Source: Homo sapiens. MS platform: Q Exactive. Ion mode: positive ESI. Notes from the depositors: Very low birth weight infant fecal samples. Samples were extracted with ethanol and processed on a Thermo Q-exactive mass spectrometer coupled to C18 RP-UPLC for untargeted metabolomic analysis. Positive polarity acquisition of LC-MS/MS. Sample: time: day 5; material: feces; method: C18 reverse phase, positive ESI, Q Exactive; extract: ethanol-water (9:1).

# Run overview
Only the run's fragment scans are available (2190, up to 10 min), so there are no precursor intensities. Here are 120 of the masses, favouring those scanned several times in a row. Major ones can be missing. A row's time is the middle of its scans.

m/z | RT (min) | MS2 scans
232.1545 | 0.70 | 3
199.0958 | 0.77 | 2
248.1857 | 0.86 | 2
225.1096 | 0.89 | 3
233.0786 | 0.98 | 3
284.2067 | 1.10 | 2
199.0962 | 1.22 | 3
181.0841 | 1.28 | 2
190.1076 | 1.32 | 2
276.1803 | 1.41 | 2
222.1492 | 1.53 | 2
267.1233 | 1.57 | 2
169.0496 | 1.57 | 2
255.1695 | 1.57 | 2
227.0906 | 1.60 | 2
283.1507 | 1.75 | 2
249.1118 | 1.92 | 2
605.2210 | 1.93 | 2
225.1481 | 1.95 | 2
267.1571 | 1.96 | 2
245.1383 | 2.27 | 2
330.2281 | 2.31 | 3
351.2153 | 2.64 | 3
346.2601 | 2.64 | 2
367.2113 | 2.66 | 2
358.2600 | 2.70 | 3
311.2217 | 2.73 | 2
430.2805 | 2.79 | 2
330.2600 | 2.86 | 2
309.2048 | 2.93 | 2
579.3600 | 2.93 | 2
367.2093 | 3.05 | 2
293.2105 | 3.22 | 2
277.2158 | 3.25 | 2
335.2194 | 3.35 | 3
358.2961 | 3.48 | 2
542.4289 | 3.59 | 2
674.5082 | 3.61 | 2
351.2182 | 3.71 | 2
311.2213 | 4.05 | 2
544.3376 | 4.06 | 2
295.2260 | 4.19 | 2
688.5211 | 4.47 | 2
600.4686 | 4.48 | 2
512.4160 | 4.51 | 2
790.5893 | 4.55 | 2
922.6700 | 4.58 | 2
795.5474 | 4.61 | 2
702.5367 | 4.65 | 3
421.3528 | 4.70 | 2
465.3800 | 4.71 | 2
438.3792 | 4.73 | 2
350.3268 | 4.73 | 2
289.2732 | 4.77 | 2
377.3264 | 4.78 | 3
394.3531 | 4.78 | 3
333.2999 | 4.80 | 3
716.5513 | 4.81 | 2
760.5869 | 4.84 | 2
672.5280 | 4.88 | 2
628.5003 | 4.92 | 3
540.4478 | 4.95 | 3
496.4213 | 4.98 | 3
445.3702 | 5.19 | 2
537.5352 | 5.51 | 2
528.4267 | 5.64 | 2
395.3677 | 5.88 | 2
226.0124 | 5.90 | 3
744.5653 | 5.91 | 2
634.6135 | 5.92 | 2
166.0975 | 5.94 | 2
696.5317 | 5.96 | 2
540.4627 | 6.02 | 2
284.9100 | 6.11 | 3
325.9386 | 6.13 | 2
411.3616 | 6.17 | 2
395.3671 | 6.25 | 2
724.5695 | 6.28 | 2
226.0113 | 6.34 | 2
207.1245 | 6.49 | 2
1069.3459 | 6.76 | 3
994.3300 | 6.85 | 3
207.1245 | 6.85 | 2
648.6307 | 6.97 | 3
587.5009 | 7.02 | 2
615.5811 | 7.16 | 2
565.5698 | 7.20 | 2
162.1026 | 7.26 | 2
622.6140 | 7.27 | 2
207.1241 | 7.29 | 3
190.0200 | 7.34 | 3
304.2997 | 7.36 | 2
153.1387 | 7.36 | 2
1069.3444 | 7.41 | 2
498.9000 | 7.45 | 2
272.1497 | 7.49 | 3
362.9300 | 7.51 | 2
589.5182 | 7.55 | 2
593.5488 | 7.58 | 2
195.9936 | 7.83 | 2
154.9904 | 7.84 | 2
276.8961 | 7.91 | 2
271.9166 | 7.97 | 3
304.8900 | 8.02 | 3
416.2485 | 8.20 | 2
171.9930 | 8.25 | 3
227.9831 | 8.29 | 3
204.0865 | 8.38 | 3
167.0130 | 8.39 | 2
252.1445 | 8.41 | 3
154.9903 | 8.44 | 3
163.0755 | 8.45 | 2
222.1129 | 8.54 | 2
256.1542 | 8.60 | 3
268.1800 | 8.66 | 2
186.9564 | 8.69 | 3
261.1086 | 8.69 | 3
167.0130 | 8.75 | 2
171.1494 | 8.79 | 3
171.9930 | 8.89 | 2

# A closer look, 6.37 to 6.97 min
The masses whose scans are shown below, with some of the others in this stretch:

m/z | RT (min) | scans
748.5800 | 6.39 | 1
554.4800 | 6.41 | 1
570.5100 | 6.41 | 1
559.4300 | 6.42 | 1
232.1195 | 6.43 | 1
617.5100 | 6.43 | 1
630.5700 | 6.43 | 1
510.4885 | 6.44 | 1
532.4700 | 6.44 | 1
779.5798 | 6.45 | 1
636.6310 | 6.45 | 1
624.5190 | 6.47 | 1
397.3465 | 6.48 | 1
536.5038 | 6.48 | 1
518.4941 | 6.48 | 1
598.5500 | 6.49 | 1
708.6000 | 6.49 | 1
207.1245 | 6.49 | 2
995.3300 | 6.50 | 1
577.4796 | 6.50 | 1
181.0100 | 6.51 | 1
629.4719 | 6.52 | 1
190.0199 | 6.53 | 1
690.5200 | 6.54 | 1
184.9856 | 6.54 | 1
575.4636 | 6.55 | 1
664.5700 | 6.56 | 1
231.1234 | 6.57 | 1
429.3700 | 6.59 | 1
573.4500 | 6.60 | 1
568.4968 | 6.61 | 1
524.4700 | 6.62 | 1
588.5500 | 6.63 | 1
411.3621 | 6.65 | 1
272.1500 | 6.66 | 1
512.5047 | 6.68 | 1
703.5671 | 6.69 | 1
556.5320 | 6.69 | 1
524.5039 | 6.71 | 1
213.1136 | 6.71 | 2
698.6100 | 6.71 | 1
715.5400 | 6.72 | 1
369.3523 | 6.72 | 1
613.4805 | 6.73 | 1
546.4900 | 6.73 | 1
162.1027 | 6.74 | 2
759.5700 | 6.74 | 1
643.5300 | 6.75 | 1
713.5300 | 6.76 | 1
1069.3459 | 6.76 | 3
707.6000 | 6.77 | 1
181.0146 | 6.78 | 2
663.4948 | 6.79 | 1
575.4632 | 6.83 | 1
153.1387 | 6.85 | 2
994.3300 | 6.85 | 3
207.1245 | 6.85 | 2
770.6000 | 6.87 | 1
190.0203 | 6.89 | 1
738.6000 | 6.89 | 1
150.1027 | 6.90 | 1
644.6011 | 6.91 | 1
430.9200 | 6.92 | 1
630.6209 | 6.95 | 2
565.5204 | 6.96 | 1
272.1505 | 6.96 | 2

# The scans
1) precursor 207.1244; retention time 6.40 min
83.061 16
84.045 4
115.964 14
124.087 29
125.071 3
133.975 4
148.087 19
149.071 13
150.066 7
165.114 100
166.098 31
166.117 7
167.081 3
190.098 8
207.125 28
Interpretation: Ion formula C10H15N4O+; adduct and structure open. Estimated probability 1.00.
Assigned peaks: 83.061 C4H7N2+; 124.087 C6H10N3+ (C4H5NO lost); 148.087 C8H10N3+ (C2H5NO lost); 149.071 C8H9N2O+ (C2H6N2 lost); 150.066 C7H8N3O+ (C3H7N lost); 165.114 C8H13N4+ (C2H2O lost); 166.098 C8H12N3O+ (C2H3N lost); 190.098 C10H12N3O+ (NH3 lost); 207.125 precursor

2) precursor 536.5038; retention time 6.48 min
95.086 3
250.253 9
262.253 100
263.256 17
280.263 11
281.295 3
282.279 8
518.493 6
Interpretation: Tentatively the lipid Cer 34:2;O2 (C34H65NO3, [M+H]+). Estimated probability 0.53.
Assigned peaks: 250.253 C17H32N+; 262.253 C18H32N+; 280.263 C18H34NO+; 282.279 C18H36NO+; 518.493 C34H64NO2+ (H2O lost)

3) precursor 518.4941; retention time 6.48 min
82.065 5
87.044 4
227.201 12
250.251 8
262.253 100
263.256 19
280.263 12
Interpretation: Appears at about the same time as scan 2, and together they fit one molecule, C34H65NO3, as [M+H]+ there and [M+H-H2O]+ here. That would make the ion C34H64NO2+.
Assigned peaks: 82.065 C5H8N+; 87.044 C4H7O2+; 227.201 C14H27O2+; 262.253 C18H32N+; 280.263 C18H34NO+

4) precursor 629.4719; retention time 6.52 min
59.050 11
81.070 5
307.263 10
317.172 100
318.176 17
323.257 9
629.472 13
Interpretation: Fragments with one fitting formula: 81.070 C6H9+, 59.050 C3H7O+.

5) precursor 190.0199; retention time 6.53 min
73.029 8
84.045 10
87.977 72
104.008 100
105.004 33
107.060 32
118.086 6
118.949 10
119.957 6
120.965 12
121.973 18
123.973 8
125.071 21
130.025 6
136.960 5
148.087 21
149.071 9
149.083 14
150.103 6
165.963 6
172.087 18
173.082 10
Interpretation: No confident match or formula.

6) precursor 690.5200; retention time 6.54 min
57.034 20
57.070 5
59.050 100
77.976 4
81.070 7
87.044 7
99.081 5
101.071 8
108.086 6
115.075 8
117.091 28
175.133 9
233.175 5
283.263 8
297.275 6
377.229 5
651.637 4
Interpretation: Fragments with one fitting formula: 101.071 C4H9N2O+, 87.044 C4H7O2+, 81.070 C6H9+, 59.050 C3H7O+, 57.034 C3H5O+.

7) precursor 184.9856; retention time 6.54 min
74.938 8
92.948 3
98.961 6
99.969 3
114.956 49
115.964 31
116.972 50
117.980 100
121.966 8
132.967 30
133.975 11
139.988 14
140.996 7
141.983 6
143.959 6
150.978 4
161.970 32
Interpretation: Likely inorganic or metal-containing ion. Estimated probability 0.80.

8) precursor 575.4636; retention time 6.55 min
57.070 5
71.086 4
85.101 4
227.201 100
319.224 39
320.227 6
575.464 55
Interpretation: Best ion formula, uncertain: C34H64NaO5+. Another ion of the same compound would help confirm this. Estimated probability 0.73.
Assigned peaks: 57.070 C4H9+; 71.086 C5H11+; 227.201 C14H27O2+; 319.224 C18H32NaO3+; 575.464 precursor

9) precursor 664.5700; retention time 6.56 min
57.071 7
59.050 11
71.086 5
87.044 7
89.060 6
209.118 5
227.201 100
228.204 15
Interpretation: Fragments with one fitting formula: 89.060 C4H9O2+, 87.044 C4H7O2+, 71.086 C5H11+, 59.050 C3H7O+, 57.071 C4H9+. Candidate ion formulas, none certain: C44H74NO3+ 0.16.

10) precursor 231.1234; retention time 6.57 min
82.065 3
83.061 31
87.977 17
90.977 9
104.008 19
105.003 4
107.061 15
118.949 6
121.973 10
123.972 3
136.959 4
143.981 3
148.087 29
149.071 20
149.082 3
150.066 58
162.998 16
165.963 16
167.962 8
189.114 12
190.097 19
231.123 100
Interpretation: Best ion formula, uncertain: C12H15N4O+. This spectrum alone may not be enough to confirm it. Estimated probability 0.81.
Assigned peaks: 82.065 C5H8N+; 83.061 C4H7N2+; 107.061 C6H7N2+; 148.087 C8H10N3+ (C4H5NO lost); 149.071 C8H9N2O+ (C4H6N2 lost); 149.082 C7H9N4+ (C5H6O lost); 150.066 C7H8N3O+ (C5H7N lost); 189.114 C10H13N4+ (C2H2O lost); 190.097 C10H12N3O+ (C2H3N lost); 231.123 precursor

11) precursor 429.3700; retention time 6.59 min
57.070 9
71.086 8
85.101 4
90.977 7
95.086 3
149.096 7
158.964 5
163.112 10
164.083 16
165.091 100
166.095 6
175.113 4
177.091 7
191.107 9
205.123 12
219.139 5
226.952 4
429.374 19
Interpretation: Ion formula C29H49O2+; adduct and structure open. Estimated probability 0.98. Likely class: Prenol lipids.
Assigned peaks: 57.070 C4H9+; 71.086 C5H11+; 85.101 C6H13+; 149.096 C10H13O+; 163.112 C11H15O+; 164.083 C10H12O2+•; 165.091 C10H13O2+; 177.091 C11H13O2+; 191.107 C12H15O2+; 205.123 C13H17O2+; 219.139 C14H19O2+; 429.374 precursor
Possible structures for C29H48O2 [M+H]+ (probability): Cc1c(C)c2c(c(C)c1O)CCC(C)(C=CCC(C)CCCC(C)CCCC(C)C)O2 (26%); other (74%)

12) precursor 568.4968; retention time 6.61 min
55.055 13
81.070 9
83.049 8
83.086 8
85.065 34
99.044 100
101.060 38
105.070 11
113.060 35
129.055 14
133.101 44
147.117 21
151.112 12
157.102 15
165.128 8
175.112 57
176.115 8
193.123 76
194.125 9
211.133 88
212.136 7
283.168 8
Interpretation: Fragments with one fitting formula: 165.128 C11H17O+, 157.102 C12H13+, 147.117 C11H15+, 133.101 C10H13+, 105.070 C8H9+, 83.086 C6H11+, 83.049 C5H7O+, 81.070 C6H9+, 55.055 C4H7+. Candidate ion formulas, none certain: C34H66NO5+ 0.33.

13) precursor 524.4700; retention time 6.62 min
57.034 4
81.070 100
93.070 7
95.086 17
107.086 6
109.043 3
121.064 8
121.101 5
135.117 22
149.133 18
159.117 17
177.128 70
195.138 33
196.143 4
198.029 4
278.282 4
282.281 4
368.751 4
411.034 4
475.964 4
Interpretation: Fragments with one fitting formula: 159.117 C12H15+, 149.133 C11H17+, 135.117 C10H15+, 121.101 C9H13+, 107.086 C8H11+, 95.086 C7H11+, 93.070 C7H9+, 81.070 C6H9+. Candidate ion formulas, none certain: C32H62NO4+ 0.41.

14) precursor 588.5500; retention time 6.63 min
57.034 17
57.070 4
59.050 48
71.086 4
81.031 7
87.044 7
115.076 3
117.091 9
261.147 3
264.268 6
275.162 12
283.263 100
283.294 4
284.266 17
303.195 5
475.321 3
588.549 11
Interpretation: Fragments with one fitting formula: 87.044 C4H7O2+, 59.050 C3H7O+, 57.034 C3H5O+.

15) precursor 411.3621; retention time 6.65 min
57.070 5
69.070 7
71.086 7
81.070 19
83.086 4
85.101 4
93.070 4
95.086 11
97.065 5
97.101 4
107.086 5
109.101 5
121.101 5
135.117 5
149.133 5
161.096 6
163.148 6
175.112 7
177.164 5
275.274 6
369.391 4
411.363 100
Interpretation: Ion formula C29H47O+; adduct and structure open. Estimated probability 0.99. Likely class: Steroids and steroid derivatives.
Assigned peaks: 57.070 C4H9+; 69.070 C5H9+; 71.086 C5H11+; 81.070 C6H9+; 83.086 C6H11+; 85.101 C6H13+; 93.070 C7H9+; 95.086 C7H11+; 97.065 C6H9O+; 97.101 C7H13+; 107.086 C8H11+; 109.101 C8H13+; 121.101 C9H13+; 135.117 C10H15+; 149.133 C11H17+; 161.096 C11H13O+; 163.148 C12H19+; 175.112 C12H15O+; 177.164 C13H21+; 275.274 C20H35+; 411.363 precursor
Possible structures for C29H46O [M+H]+ (probability): Stigmasta-4,6-dien-3-one, CCC(CCC(C)C1CCC2C3C=CC4=CC(=O)CCC4(C)C3CCC12C)C(C)C (28%); Stigmasta-3,5-dien-7-one, CCC(CCC(C)C1CCC2C3C(=O)C=C4C=CCCC4(C)C3CCC12C)C(C)C (8%); 2,4-Methylene cholesterol, C=C1CC2(C)C(=CCC3C2CCC2(C)C(C(C)CCCC(C)C)CCC32)C(=C)C1O (3%); other (61%)

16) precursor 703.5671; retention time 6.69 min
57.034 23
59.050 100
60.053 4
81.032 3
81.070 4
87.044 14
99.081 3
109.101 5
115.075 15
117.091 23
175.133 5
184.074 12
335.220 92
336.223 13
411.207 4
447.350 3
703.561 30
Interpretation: Best ion formula, uncertain: C45H76NaO4+. A better scan would help confirm this. Estimated probability 0.73.
Assigned peaks: 57.034 C3H5O+; 59.050 C3H7O+; 87.044 C4H7O2+; 109.101 C8H13+; 115.075 C6H11O2+; 117.091 C6H13O2+; 175.133 C9H19O3+; 335.220 C18H32NaO4+; 703.561 precursor

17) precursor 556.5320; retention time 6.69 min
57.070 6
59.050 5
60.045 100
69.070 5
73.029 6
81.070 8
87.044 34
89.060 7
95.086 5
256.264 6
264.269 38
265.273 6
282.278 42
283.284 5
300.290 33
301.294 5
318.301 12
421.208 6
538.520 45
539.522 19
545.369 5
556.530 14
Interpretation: Tentatively the lipid Cer 34:0;O3 (C34H69NO4, [M+H]+). Estimated probability 0.68.
Assigned peaks: 57.070 C4H9+; 59.050 C3H7O+; 60.045 C2H6NO+; 69.070 C5H9+; 73.029 C3H5O2+; 81.070 C6H9+; 87.044 C4H7O2+; 95.086 C7H11+; 256.264 C16H34NO+; 264.269 C18H34N+; 282.278 C18H36NO+; 300.290 C18H38NO2+; 318.301 C18H40NO3+; 538.520 C34H68NO3+ (H2O lost); 556.530 precursor

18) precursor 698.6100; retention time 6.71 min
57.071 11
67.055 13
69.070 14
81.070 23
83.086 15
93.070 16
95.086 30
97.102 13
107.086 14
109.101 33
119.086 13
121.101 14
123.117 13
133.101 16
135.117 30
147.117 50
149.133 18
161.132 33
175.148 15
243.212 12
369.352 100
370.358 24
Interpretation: C45H80NO4+; most likely C45H76O4 as [M+NH4]+. No structure assigned. Estimated probability 0.79.
Assigned peaks: 57.071 C4H9+; 67.055 C5H7+; 69.070 C5H9+; 81.070 C6H9+; 83.086 C6H11+; 93.070 C7H9+; 95.086 C7H11+; 97.102 C7H13+; 107.086 C8H11+; 109.101 C8H13+; 119.086 C9H11+; 121.101 C9H13+; 123.117 C9H15+; 133.101 C10H13+; 135.117 C10H15+; 147.117 C11H15+; 149.133 C11H17+; 161.132 C12H17+; 175.148 C13H19+; 243.212 C18H27+; 369.352 C27H45+

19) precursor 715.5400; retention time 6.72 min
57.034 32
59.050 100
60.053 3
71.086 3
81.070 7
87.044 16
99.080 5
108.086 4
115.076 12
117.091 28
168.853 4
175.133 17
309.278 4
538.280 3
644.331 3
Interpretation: Fragments with one fitting formula: 115.076 C6H11O2+, 87.044 C4H7O2+, 81.070 C6H9+, 59.050 C3H7O+, 57.034 C3H5O+. Candidate ion formulas, none certain: C39H76N2O7P+ 0.27; C40H75O10+ 0.11.

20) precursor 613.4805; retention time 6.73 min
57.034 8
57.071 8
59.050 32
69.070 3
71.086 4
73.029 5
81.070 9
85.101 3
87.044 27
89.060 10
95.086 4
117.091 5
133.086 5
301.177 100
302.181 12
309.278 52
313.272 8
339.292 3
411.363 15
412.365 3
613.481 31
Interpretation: Fragments with one fitting formula: 89.060 C4H9O2+, 87.044 C4H7O2+, 81.070 C6H9+, 73.029 C3H5O2+, 59.050 C3H7O+, 57.071 C4H9+, 57.034 C3H5O+.

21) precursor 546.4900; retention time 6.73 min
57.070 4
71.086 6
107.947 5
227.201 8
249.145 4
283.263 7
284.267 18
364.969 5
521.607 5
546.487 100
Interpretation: Fragments with one fitting formula: 71.086 C5H11+, 57.070 C4H9+.

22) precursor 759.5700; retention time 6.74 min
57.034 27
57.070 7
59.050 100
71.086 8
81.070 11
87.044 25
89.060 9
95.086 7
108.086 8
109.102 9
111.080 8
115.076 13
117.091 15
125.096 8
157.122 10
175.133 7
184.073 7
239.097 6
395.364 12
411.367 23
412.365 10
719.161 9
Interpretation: Fragments with one fitting formula: 115.076 C6H11O2+, 109.102 C8H13+, 95.086 C7H11+, 89.060 C4H9O2+, 87.044 C4H7O2+, 81.070 C6H9+, 71.086 C5H11+, 59.050 C3H7O+, 57.070 C4H9+, 57.034 C3H5O+.

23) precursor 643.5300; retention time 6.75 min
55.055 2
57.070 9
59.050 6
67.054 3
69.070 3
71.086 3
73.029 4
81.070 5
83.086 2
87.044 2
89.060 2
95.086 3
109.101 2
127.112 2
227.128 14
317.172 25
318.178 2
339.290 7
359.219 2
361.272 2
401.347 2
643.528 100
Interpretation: Best ion formula, uncertain: C39H72NaO5+.
Assigned peaks: 55.055 C4H7+; 57.070 C4H9+; 59.050 C3H7O+; 67.054 C5H7+; 69.070 C5H9+; 71.086 C5H11+; 73.029 C3H5O2+; 81.070 C6H9+; 83.086 C6H11+; 87.044 C4H7O2+; 95.086 C7H11+; 109.101 C8H13+; 127.112 C8H15O+; 227.128 C12H19O4+; 317.172 C17H26NaO4+; 339.290 C21H39O3+; 359.219 C20H32NaO4+; 643.528 precursor

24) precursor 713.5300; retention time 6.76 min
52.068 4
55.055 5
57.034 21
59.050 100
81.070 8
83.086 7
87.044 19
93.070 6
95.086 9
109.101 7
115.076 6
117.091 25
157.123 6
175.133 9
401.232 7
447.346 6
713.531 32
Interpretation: Fragments with one fitting formula: 157.123 C9H17O2+, 117.091 C6H13O2+, 109.101 C8H13+, 95.086 C7H11+, 93.070 C7H9+, 87.044 C4H7O2+, 83.086 C6H11+, 81.070 C6H9+, 59.050 C3H7O+, 57.034 C3H5O+. Candidate ion formulas, none certain: C39H73N2O9+ 0.21.

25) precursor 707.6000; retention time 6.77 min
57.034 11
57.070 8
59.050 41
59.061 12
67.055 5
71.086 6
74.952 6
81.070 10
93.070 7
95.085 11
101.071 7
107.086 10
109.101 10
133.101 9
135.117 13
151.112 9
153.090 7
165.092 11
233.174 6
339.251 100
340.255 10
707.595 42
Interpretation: Fragments with one fitting formula: 165.092 C10H13O2+, 135.117 C10H15+, 133.101 C10H13+, 109.101 C8H13+, 107.086 C8H11+, 101.071 C4H9N2O+, 95.085 C7H11+, 93.070 C7H9+, 81.070 C6H9+, 71.086 C5H11+, 67.055 C5H7+, 59.061 C2H7N2+, 59.050 C3H7O+, 57.070 C4H9+, 57.034 C3H5O+.

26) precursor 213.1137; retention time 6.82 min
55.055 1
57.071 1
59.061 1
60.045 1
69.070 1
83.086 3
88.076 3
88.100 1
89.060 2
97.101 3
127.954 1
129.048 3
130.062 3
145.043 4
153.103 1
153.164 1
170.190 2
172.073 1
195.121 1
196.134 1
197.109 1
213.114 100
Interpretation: Best ion formula, uncertain: C12H13N4+. Another ion of the same compound would help confirm this.

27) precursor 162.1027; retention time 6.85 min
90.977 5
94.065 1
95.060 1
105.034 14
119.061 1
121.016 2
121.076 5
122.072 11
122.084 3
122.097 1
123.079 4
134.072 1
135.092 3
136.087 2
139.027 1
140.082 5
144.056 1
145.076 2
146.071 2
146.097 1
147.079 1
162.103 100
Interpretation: Ion formula C9H12N3+; adduct and structure open. Estimated probability 0.96.
Assigned peaks: 94.065 C6H8N+ (C3H4N2 lost); 95.060 C5H7N2+ (C4H5N lost); 119.061 C7H7N2+ (C2H5N lost); 121.076 C7H9N2+ (C2H3N lost); 122.072 C6H8N3+ (C3H4 lost); 122.084 C7H10N2+•; 122.097 C8H12N+ (CN2 lost); 123.079 C6H9N3+•; 134.072 C7H8N3+ (C2H4 lost); 135.092 C8H11N2+ (HCN lost); 136.087 C7H10N3+ (C2H2 lost); 145.076 C9H9N2+ (NH3 lost); 146.071 C8H8N3+ (CH4 lost); 162.103 precursor

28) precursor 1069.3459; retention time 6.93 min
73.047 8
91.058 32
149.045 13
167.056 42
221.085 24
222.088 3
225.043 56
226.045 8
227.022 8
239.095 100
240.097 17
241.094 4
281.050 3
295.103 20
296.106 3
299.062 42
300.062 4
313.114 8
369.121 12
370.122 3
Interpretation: Likely siloxane background ion. Estimated probability 0.95.

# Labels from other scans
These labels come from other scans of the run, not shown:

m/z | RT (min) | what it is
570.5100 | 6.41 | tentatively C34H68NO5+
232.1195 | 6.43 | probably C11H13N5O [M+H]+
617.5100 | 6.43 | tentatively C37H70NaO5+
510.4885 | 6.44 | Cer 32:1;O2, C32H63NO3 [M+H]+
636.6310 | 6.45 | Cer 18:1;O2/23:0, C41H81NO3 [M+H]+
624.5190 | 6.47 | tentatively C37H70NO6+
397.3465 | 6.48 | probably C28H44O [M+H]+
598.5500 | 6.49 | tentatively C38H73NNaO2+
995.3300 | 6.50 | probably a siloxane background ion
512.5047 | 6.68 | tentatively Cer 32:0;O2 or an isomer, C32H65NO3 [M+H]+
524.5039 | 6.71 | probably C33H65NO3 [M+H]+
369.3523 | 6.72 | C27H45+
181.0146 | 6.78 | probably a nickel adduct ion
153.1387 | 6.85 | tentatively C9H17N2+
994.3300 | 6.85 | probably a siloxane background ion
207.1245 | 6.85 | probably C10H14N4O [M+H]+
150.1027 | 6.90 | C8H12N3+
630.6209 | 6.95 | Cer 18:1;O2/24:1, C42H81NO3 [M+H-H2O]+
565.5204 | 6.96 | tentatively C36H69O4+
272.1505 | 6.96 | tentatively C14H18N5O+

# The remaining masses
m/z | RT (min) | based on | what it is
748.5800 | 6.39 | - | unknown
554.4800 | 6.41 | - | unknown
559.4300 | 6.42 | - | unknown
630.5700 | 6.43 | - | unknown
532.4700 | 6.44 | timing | probably [M+Na]+ of the molecule that gives 510.4885 (Cer 32:1;O2)
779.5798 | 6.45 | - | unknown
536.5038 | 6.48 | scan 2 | tentatively Cer 34:2;O2, C34H65NO3 [M+H]+
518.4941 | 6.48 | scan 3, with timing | probably [M+H-H2O]+ of the molecule that gives 536.5038 (tentatively Cer 34:2;O2)
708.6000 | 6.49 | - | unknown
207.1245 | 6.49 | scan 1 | C10H15N4O+
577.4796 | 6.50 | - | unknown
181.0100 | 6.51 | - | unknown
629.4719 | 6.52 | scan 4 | unknown
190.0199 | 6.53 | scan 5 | unknown
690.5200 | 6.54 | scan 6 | unknown
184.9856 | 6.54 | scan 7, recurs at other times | probably an inorganic or metal-containing ion (perhaps background, or a peak's tail)
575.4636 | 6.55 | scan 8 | tentatively C34H64NaO5+
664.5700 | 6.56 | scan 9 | unknown
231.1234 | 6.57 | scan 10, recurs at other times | tentatively C12H15N4O+ (perhaps background, or a peak's tail)
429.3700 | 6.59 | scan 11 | C29H49O2+
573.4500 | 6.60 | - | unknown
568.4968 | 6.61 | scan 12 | unknown
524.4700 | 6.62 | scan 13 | unknown
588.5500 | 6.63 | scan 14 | unknown
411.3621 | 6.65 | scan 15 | C29H47O+
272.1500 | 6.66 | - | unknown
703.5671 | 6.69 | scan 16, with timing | probably [M+Na]+ of the molecule that gives 698.6100 (C45H76O4)
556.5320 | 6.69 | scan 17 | tentatively Cer 34:0;O3, C34H69NO4 [M+H]+
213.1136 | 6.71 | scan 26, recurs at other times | tentatively C12H13N4+ (perhaps background, or a peak's tail)
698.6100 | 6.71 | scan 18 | probably C45H76O4 [M+NH4]+
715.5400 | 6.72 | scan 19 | unknown
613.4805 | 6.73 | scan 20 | unknown
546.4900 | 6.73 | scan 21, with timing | probably [M+Na]+ of the molecule that gives 524.5039 (C33H65NO3)
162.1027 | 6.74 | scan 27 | C9H12N3+
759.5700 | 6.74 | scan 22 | unknown
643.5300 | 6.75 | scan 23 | tentatively C39H72NaO5+
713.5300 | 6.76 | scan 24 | unknown
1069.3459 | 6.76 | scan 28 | probably a siloxane background ion
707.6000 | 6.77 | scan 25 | unknown
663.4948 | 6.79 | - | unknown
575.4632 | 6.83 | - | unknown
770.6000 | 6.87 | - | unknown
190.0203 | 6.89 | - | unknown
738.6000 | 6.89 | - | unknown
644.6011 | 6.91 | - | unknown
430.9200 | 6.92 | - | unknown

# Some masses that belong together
- At 6.44 min, 2 masses probably come from one molecule, Cer 32:1;O2 (C32H63NO3): 510.4885 [M+H]+ and 532.4700 [M+Na]+.
- At 6.48 min, 2 masses probably come from one molecule, tentatively Cer 34:2;O2 (C34H65NO3): 536.5038 [M+H]+ and 518.4941 [M+H-H2O]+.
- At 6.71 min, 2 masses probably come from one molecule, C33H65NO3: 524.5039 [M+H]+ and 546.4900 [M+Na]+.
- At 6.71 min, 2 masses probably come from one molecule, C45H76O4: 698.6100 [M+NH4]+ and 703.5671 [M+Na]+.